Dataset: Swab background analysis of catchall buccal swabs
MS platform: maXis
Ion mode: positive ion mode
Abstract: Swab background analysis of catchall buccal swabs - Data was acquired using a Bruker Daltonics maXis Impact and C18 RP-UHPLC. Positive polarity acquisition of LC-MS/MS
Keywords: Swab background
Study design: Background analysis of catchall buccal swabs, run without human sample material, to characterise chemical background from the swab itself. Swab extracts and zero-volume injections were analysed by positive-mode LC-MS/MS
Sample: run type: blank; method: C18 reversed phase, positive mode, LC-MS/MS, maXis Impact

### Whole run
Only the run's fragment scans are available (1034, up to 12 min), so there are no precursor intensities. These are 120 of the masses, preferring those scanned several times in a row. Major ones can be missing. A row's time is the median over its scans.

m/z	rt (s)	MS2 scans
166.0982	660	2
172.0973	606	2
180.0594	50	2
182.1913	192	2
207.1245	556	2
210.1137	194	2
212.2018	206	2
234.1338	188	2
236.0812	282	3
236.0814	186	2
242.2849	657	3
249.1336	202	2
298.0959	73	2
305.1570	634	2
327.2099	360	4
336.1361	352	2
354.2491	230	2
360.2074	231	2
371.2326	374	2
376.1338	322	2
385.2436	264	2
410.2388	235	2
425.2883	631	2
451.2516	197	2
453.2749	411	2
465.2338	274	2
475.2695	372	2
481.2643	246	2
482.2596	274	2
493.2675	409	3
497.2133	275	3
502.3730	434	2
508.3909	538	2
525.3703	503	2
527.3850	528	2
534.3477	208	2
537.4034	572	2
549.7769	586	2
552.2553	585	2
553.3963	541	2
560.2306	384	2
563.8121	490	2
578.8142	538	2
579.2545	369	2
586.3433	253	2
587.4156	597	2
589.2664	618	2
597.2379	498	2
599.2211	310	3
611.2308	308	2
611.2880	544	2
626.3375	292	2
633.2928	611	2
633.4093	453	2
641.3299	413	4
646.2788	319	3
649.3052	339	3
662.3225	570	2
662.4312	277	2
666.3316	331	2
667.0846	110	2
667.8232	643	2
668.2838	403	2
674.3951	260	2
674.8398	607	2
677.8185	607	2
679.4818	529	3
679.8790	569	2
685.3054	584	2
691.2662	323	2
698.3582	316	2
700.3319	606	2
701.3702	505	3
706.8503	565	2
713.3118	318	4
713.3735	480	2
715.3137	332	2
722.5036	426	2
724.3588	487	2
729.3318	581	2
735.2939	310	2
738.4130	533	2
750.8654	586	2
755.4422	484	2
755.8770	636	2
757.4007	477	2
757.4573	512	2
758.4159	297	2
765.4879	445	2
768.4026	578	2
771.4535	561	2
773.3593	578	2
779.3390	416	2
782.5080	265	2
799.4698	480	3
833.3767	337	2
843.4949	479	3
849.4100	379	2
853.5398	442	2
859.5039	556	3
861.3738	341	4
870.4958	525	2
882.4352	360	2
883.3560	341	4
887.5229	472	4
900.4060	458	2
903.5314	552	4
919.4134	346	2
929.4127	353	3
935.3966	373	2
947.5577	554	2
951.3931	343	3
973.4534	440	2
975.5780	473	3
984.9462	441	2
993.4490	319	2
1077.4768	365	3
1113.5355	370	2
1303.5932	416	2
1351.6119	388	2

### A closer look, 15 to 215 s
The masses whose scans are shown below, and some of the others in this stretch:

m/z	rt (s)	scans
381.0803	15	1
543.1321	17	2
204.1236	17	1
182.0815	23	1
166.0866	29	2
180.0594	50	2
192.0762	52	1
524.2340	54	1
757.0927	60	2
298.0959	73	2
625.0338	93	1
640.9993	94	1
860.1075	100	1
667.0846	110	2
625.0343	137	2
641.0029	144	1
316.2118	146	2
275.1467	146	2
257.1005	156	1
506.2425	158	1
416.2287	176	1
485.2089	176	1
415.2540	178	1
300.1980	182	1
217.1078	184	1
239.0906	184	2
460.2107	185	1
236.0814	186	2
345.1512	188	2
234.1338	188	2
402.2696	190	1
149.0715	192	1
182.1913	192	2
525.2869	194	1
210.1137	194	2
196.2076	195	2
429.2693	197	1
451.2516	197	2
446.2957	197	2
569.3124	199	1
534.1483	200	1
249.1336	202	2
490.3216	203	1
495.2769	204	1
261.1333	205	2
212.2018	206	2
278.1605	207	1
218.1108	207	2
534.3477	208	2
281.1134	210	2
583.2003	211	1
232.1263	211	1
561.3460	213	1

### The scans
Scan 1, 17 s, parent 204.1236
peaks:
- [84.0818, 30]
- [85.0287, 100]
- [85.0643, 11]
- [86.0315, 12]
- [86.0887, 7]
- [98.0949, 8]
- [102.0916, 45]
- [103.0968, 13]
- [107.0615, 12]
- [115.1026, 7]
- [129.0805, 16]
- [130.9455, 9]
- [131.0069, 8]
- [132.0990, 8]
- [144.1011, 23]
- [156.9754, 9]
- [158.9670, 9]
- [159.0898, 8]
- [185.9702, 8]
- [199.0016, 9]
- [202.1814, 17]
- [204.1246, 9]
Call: Tentatively Acetylcarnitine, CC(=O)OC(CC(=O)O)C[N+](C)(C)C or a related isomer (C9H18NO4, [M]+).
Assigned peaks: m/z 84.0818 C5H10N+ (C4H8O4 lost); m/z 85.0287 C4H5O2+ (C5H13NO2 lost); m/z 85.0643 C5H9O+ (C4H9NO3 lost); m/z 98.0949 C6H12N+ (C3H6O4 lost); m/z 102.0916 C5H12NO+ (C4H6O3 lost); m/z 144.1011 C7H14NO2+ (C2H4O2 lost); m/z 204.1246 C9H18NO4+ precursor

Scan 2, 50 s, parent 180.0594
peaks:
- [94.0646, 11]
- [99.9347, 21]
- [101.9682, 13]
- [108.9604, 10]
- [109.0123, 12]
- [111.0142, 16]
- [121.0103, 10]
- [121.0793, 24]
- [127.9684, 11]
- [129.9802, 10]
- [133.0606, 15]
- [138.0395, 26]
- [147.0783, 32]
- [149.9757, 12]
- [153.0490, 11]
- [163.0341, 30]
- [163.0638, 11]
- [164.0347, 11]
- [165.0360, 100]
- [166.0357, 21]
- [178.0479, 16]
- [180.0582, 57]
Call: Ion formula probably C8H10N3S+.
Assigned peaks: m/z 94.0646 C6H8N+ (C2H2N2S lost); m/z 109.0123 C6H5S+ (C2H5N3 lost); m/z 121.0103 C7H5S+ (CH5N3 lost); m/z 153.0490 C7H9N2S+ (HCN lost); m/z 163.0341 C8H7N2S+ (NH3 lost); m/z 180.0582 C8H10N3S+ precursor

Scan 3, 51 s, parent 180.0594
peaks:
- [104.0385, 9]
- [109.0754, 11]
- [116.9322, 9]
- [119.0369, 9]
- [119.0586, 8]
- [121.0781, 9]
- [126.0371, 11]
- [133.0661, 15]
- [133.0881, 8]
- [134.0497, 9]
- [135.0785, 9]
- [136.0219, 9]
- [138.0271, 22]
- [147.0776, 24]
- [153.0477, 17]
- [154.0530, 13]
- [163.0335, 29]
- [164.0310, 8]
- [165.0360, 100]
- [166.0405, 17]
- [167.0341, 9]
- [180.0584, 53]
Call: Ion formula probably C8H10N3S+.
Assigned peaks: m/z 109.0754 C6H9N2+ (C2HNS lost); m/z 121.0781 C7H9N2+ (CHNS lost); m/z 126.0371 C6H8NS+ (C2H2N2 lost); m/z 136.0219 C7H6NS+ (CH4N2 lost); m/z 153.0477 C7H9N2S+ (HCN lost); m/z 163.0335 C8H7N2S+ (NH3 lost); m/z 180.0584 C8H10N3S+ precursor

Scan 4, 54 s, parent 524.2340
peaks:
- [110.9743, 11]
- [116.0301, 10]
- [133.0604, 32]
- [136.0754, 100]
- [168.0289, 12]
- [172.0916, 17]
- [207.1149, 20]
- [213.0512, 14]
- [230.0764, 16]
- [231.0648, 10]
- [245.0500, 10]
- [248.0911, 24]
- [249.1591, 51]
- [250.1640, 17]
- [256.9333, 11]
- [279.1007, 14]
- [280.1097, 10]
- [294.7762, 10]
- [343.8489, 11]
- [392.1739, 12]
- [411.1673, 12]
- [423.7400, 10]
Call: Candidate ion formulas, none certain: C26H33F3N3O5+, score 0.10.

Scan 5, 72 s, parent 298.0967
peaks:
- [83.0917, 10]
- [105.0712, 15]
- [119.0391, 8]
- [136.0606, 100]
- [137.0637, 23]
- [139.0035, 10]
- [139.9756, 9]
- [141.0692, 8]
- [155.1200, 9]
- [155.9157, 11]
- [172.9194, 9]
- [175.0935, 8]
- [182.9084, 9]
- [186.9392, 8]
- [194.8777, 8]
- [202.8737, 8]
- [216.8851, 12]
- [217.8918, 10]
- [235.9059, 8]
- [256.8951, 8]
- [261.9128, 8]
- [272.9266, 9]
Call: Tentatively 5'-methylthioadenosine, CSCC1OC(n2cnc3c(N)ncnc32)C(O)C1O or a related isomer (C11H15N5O3S, [M+H]+).
Chance of each structure for C11H15N5O3S [M+H]+: 10% 5'-methylthioadenosine, CSCC1OC(n2cnc3c(N)ncnc32)C(O)C1O; 90% none of these
Assigned peaks: m/z 105.0712 C8H9+ (C3H7N5O3S lost); m/z 136.0606 C5H6N5+ (C6H10O3S lost); m/z 155.1200 C8H15N2O+ (C3HN3O2S lost)

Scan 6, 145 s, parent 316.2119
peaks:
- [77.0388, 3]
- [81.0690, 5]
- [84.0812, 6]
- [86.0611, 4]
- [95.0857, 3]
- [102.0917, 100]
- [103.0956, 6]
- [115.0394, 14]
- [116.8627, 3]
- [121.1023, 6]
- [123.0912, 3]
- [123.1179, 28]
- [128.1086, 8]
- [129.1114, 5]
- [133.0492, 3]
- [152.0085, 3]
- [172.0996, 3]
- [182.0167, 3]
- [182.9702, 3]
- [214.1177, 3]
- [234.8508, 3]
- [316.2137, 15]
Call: Ion C16H30NO5+, likely [M+H]+ of C16H29NO5; structure open. A better scan would help confirm this.
Chance of each structure for C16H29NO5 [M+H]+: 9% COC(=O)CCC(=O)OCCN1C(C)(C)CC(O)CC1(C)C; 3% CC1(C)CC(OC(=O)CCCC(=O)O)CC(C)(C)N1CCO (in silico); 88% none of these
Assigned peaks: m/z 81.0690 C6H9+; m/z 84.0812 C5H10N+; m/z 102.0917 C5H12NO+; m/z 115.0394 C5H7O3+; m/z 121.1023 C9H13+ (C7H17NO5 lost); m/z 123.1179 C9H15+ (C7H15NO5 lost); m/z 128.1086 C7H14NO+ (C9H16O4 lost); m/z 316.2137 C16H30NO5+ precursor

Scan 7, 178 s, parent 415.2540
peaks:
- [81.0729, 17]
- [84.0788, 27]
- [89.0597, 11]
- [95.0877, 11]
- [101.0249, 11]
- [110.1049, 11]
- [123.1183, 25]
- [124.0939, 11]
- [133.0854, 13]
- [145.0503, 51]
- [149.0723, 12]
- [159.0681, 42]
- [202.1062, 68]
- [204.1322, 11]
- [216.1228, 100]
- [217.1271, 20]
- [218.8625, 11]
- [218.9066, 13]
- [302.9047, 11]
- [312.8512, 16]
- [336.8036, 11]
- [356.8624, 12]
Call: Low-mass fragments fit 123.1183 C9H15+, 89.0597 C4H9O2+.

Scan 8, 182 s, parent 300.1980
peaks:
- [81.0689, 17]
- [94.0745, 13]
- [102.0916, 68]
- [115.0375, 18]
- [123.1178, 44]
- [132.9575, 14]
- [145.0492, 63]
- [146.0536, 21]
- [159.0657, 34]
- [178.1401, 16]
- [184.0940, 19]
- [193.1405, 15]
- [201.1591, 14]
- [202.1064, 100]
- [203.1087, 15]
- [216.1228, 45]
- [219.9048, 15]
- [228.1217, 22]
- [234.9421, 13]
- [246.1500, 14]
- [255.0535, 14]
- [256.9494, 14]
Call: Low-mass fragments fit 123.1178 C9H15+.

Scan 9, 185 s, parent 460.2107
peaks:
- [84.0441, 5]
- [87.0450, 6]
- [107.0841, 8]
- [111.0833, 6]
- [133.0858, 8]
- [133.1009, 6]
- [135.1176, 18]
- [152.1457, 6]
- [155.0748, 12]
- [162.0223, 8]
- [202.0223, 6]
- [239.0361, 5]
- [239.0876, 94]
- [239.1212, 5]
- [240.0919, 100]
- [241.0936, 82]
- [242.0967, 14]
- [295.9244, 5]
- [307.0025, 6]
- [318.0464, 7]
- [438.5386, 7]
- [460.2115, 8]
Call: Low-mass fragments fit 135.1176 C10H15+, 87.0450 C4H7O2+. Candidate ion formulas, none certain: C21H35NO8P+, score 0.11.

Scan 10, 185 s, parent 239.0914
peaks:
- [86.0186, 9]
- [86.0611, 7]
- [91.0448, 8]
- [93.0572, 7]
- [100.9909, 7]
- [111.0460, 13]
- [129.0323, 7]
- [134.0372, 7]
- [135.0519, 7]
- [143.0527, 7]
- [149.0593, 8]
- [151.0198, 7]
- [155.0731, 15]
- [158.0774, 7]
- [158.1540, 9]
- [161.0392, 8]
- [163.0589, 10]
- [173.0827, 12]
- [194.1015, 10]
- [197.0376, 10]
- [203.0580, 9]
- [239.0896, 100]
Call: Ion formula probably C10H16NaO5+. This ion alone may not settle the call.

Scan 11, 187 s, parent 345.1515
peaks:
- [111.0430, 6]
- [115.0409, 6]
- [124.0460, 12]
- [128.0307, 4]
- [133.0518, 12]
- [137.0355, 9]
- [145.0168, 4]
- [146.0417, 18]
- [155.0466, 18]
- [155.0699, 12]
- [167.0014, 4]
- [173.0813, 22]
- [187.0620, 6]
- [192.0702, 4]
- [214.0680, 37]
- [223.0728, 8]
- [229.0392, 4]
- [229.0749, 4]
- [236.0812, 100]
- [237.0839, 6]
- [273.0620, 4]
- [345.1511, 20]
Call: Ion formula probably C14H26NaO8+. This ion alone may not settle the call.

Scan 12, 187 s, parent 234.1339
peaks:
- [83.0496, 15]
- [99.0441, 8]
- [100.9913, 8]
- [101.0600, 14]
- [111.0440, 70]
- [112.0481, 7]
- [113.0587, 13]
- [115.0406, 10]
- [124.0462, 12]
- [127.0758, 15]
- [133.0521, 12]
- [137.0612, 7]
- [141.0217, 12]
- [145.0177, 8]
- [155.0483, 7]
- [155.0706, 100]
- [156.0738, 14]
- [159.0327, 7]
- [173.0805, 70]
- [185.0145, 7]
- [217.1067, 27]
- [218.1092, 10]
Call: [M+NH4]+ of C10H16O5; best candidate, uncertain: Lactone G (AA-DEG), O=C1CCCCC(=O)OCCOCCO1.
Chance of each structure for C10H16O5 [M+NH4]+: 66% Lactone G (AA-DEG), O=C1CCCCC(=O)OCCOCCO1; 7% 6-O-ethenyl 1-O-(2-hydroxyethyl) hexanedioate, C=COC(=O)CCCCC(=O)OCCO; 4% 6-(2-ethenoxyethoxy)-6-oxohexanoic acid, C=COCCOC(=O)CCCCC(=O)O; 3% 8-(2-hydroxyethoxy)-1,4-dioxaspiro[4.5]decan-6-one, O=C1CC(OCCO)CCC12OCCO2; 20% none of these
Assigned peaks: m/z 83.0496 C5H7O+ (C5H13NO4 lost); m/z 99.0441 C5H7O2+ (C5H13NO3 lost); m/z 101.0600 C5H9O2+ (C5H11NO3 lost); m/z 111.0440 C6H7O2+; m/z 113.0587 C6H9O2+ (C4H11NO3 lost); m/z 115.0406 C5H7O3+ (C5H13NO2 lost); m/z 127.0758 C7H11O2+ (C3H9NO3 lost); m/z 137.0612 C8H9O2+; m/z 173.0805 C8H13O4+ (C2H7NO lost); m/z 217.1067 C10H17O5+ (NH3 lost)

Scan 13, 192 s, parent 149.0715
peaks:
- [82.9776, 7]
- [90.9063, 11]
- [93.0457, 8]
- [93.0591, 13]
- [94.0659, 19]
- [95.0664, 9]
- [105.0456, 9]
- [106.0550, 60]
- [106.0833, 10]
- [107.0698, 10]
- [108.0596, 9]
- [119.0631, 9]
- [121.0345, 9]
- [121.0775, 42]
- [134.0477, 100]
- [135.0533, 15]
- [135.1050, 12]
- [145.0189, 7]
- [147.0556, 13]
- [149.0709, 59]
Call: Mass differences fit CO to 121.0775. Low-mass fragments fit 94.0659 C6H8N+.

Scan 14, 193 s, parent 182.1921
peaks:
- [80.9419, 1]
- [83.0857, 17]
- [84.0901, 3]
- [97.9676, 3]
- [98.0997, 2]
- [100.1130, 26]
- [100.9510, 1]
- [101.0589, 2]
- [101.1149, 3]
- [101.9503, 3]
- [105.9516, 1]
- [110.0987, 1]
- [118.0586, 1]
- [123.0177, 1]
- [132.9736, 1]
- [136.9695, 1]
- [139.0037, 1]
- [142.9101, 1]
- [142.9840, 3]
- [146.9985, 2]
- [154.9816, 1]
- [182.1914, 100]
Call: Ion formula probably C12H24N+. A better scan would help confirm this.
Assigned peaks: m/z 83.0857 C6H11+ (C6H13N lost); m/z 100.1130 C6H14N+ (C6H10 lost); m/z 182.1914 C12H24N+ precursor

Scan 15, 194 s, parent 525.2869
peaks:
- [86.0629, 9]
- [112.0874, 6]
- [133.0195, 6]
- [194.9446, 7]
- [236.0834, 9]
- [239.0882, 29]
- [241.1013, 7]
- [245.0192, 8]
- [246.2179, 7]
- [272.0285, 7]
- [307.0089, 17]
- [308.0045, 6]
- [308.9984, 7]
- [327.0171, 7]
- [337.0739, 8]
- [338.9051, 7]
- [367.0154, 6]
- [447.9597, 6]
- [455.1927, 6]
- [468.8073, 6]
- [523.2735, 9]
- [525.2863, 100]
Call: Ion formula probably C22H46NaO12+. This ion alone may not settle the call.

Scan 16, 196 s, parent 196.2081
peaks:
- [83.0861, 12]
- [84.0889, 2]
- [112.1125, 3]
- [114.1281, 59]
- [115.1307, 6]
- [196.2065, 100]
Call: Likely N,N-Dicyclohexylmethylamine, CN(C1CCCCC1)C1CCCCC1 (C13H25N, [M+H]+). Class: Organonitrogen compounds.
Chance of each structure for C13H25N [M+H]+: 88% N,N-Dicyclohexylmethylamine, CN(C1CCCCC1)C1CCCCC1; 5% N-hept-6-enylcyclohexanamine, C=CCCCCCNC1CCCCC1; 7% none of these
Assigned peaks: m/z 83.0861 C6H11+ (piece *C1CCCCC1); m/z 112.1125 C7H14N+ (piece *N(C)C1CCCCC1); m/z 114.1281 C7H16N+ (piece *N(C)C1CCCCC1); m/z 196.2065 C13H26N+ precursor

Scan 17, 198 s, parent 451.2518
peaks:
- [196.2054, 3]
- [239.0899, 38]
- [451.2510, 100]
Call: [M+Na]+ of C19H40O10; best candidate, uncertain: nonaethylene glycol monomethyl ether, COCCOCCOCCOCCOCCOCCOCCOCCOCCO. Class: Organooxygen compounds. This ion alone may not settle the call.

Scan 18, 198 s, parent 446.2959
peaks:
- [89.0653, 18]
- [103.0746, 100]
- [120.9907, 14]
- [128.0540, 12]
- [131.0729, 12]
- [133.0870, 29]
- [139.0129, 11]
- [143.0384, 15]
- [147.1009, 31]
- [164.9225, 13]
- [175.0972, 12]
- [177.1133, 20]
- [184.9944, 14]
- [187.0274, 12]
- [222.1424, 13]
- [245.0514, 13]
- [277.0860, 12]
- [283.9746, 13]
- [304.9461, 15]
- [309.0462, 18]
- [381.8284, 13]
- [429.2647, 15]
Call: Comes out with scan 17, and together they fit one molecule, C19H40O10, as [M+Na]+ there and [M+NH4]+ here. The ion is then C19H44NO10+.
Assigned peaks: m/z 103.0746 C5H11O2+; m/z 133.0870 C6H13O3+; m/z 147.1009 C7H15O3+; m/z 175.0972 C8H15O4+; m/z 177.1133 C8H17O4+; m/z 245.0514 C6H13O10+

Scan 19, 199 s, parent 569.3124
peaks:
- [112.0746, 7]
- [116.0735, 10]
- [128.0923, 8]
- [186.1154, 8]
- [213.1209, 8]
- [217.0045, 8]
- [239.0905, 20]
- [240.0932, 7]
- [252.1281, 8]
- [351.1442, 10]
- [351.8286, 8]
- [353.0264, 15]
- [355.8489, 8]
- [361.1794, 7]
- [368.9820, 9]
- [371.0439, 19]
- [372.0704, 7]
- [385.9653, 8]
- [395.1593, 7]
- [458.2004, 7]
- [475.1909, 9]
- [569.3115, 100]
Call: Ion formula probably C24H50NaO13+. This ion alone may not settle the call.

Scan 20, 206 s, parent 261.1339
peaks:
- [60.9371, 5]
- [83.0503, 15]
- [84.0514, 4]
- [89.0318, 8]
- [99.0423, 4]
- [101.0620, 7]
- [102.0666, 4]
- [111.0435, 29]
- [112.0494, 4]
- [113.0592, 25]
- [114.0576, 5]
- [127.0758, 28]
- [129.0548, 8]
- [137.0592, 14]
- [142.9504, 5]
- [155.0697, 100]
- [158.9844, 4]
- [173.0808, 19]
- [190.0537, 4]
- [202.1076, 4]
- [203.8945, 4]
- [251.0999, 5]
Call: Candidate ion formulas, none certain: C12H21O6+, score 0.58; C13H17N4O2+, score 0.37. Top candidate: [M+H]+ of C12H20O6. Assuming C12H21O6+: peaks explained: 173.0808 C8H13O4+, 137.0592 C8H9O2+, 129.0548 C6H9O3+, 127.0758 C7H11O2+, 113.0592 C6H9O2+, 111.0435 C6H7O2+, 83.0503 C5H7O+.

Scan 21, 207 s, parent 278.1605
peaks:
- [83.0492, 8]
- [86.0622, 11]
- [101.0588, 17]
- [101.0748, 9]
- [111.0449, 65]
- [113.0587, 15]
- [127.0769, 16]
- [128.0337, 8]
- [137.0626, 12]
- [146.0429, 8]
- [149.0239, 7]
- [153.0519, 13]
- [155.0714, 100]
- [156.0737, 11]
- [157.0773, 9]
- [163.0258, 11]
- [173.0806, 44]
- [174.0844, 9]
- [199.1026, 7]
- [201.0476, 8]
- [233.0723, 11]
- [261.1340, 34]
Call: Mass differences fit NH3 to 261.1340. Candidate ion formulas, none certain: C12H24NO6+, score 0.47.

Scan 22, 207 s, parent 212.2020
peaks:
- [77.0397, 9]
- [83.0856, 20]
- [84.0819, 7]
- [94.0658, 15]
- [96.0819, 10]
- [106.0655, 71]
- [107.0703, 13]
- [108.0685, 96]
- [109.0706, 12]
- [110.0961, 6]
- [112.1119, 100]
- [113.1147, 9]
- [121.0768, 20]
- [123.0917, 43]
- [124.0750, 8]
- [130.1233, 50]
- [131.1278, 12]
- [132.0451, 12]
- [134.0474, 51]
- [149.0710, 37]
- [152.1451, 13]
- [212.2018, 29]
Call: Composition C13H26NO+; not identified further. A better scan would help confirm this.

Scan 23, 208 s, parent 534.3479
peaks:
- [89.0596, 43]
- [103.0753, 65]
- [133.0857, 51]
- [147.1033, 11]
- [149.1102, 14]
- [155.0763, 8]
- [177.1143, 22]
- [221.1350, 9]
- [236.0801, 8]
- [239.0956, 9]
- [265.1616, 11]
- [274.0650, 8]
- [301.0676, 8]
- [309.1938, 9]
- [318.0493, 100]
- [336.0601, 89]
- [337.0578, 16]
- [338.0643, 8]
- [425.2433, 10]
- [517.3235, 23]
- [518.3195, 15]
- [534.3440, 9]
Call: Ion formula probably C23H52NO12+.
Assigned peaks: m/z 89.0596 C4H9O2+; m/z 103.0753 C5H11O2+; m/z 133.0857 C6H13O3+; m/z 147.1033 C7H15O3+; m/z 221.1350 C17H17+; m/z 265.1616 C19H21O+; m/z 517.3235 C23H49O12+ (NH3 lost); m/z 518.3195 C22H48NO12+ (CH4 lost); m/z 534.3440 C23H52NO12+ precursor

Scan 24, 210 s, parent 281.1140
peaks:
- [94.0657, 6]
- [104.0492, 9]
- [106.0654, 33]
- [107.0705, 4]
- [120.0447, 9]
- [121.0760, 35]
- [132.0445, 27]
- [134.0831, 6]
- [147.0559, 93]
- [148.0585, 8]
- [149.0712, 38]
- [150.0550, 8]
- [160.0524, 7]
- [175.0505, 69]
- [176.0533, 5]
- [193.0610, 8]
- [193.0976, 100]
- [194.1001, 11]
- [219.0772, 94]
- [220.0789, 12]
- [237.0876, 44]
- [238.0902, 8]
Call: Ion C13H17N2O5+, likely [M+H]+ of C13H16N2O5; structure open.
Chance of each structure: 11% Cc1ccc(NC(=O)OCCO)cc1NC(=O)OCCO as [M+H-H2O]+; 3% C=COC(=O)Nc1cc(NC(=O)OCCO)ccc1C as [M+H]+ (in silico); 86% none of these
Assigned peaks: m/z 94.0657 C6H8N+ (C7H9NO5 lost); m/z 104.0492 C7H6N+ (C6H11NO5 lost); m/z 106.0654 C7H8N+ (C6H9NO5 lost); m/z 120.0447 C7H6NO+ (C6H11NO4 lost); m/z 121.0760 C7H9N2+ (C6H8O5 lost); m/z 132.0445 C8H6NO+ (C5H11NO4 lost); m/z 134.0831 C5H12NO3+ (C8H5NO2 lost); m/z 147.0559 C8H7N2O+ (C5H10O4 lost); m/z 149.0712 C8H9N2O+ (C5H8O4 lost); m/z 150.0550 C8H8NO2+ (C5H9NO3 lost); m/z 175.0505 C9H7N2O2+ (C4H10O3 lost); m/z 193.0610 C9H9N2O3+ (C4H8O2 lost); m/z 193.0976 C10H13N2O2+ (C3H4O3 lost); m/z 219.0772 C11H11N2O3+ (C2H6O2 lost); m/z 237.0876 C11H13N2O4+ (C2H4O lost)

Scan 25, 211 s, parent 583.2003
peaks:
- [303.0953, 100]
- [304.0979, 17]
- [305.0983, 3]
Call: Comes out with scan 24, and together they fit one molecule, C13H16N2O5, as [M+H]+ there and [2M+Na]+ here. Going by this scan only: Candidate ion formulas, none certain: C25H36NaO14+, score 0.09.

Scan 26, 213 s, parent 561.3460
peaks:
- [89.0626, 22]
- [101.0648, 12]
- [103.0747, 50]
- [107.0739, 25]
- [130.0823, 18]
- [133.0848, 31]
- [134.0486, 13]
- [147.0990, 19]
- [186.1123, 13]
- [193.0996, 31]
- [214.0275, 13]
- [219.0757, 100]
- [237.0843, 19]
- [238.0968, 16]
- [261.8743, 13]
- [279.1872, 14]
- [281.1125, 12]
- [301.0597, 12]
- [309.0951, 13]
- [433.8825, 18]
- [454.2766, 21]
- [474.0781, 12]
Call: Ion formula probably C25H53O13+. This ion alone may not settle the call. Some main peaks are unassigned, so the spectrum may be mixed.

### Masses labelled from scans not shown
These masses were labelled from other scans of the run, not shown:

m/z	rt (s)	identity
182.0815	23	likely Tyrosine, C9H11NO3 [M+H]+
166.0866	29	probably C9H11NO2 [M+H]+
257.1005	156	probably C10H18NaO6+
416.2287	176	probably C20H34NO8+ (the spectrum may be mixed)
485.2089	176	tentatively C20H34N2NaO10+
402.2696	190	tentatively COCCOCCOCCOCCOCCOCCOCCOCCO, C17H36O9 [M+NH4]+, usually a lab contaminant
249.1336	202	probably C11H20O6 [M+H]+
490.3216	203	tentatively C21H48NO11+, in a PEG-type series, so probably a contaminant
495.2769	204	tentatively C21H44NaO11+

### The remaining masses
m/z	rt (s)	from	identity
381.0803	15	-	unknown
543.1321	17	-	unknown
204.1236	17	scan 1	tentatively Acetylcarnitine or an isomer, C9H18NO4 [M]+
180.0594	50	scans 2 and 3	tentatively C8H10N3S+
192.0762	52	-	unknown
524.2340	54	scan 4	unknown
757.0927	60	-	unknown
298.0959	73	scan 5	tentatively 5'-methylthioadenosine or an isomer, C11H15N5O3S [M+H]+
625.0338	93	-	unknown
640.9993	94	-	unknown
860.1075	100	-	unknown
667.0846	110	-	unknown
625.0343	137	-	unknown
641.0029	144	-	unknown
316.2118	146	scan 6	probably C16H29NO5 [M+H]+
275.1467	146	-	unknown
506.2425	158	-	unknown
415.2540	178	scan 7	unknown
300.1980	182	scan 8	unknown
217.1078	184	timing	probably [M+H]+ of the molecule that gives 234.1338 (tentatively Lactone G (AA-DEG)), usually a lab contaminant
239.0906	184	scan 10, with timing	probably [M+Na]+ of the molecule that gives 234.1338 (tentatively Lactone G (AA-DEG)), usually a lab contaminant
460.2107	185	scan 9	unknown
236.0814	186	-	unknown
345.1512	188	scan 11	tentatively C14H26NaO8+
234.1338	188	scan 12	tentatively Lactone G (AA-DEG), C10H16O5 [M+NH4]+, usually a lab contaminant
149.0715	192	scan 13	unknown
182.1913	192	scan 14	tentatively C12H24N+
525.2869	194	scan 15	tentatively C22H46NaO12+
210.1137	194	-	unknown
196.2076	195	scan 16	likely N,N-Dicyclohexylmethylamine, C13H25N [M+H]+, usually a lab contaminant
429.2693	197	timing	probably [M+H]+ of the molecule that gives 451.2516 (tentatively nonaethylene glycol monomethyl ether), usually a lab contaminant
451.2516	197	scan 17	tentatively nonaethylene glycol monomethyl ether, C19H40O10 [M+Na]+, usually a lab contaminant
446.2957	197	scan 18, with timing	probably [M+NH4]+ of the molecule that gives 451.2516 (tentatively nonaethylene glycol monomethyl ether), usually a lab contaminant
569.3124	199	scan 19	tentatively C24H50NaO13+
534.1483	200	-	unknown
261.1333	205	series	likely an ethoxylated polymer, one of a series 44.026 Da apart in neutral mass
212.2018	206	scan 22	probably C13H26NO+
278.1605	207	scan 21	unknown
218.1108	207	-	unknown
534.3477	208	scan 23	tentatively C23H52NO12+, in a PEG-type series, so probably a contaminant
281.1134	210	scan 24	probably C13H16N2O5 [M+H]+
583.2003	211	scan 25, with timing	probably [2M+Na]+ of the molecule that gives 281.1134 (C13H16N2O5)
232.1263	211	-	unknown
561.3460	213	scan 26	tentatively C25H53O13+ (the spectrum may be mixed)

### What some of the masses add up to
- At 188 s, 3 masses probably come from one molecule, tentatively Lactone G (AA-DEG) (C10H16O5), usually a lab contaminant: 234.1338 [M+NH4]+, 217.1078 [M+H]+ and 239.0906 [M+Na]+.
- At 197 s, 3 masses probably come from one molecule, tentatively nonaethylene glycol monomethyl ether (C19H40O10), usually a lab contaminant: 451.2516 [M+Na]+, 429.2693 [M+H]+ and 446.2957 [M+NH4]+.
- At 210 s, 2 masses probably come from one molecule, C13H16N2O5: 281.1134 [M+H]+ and 583.2003 [2M+Na]+.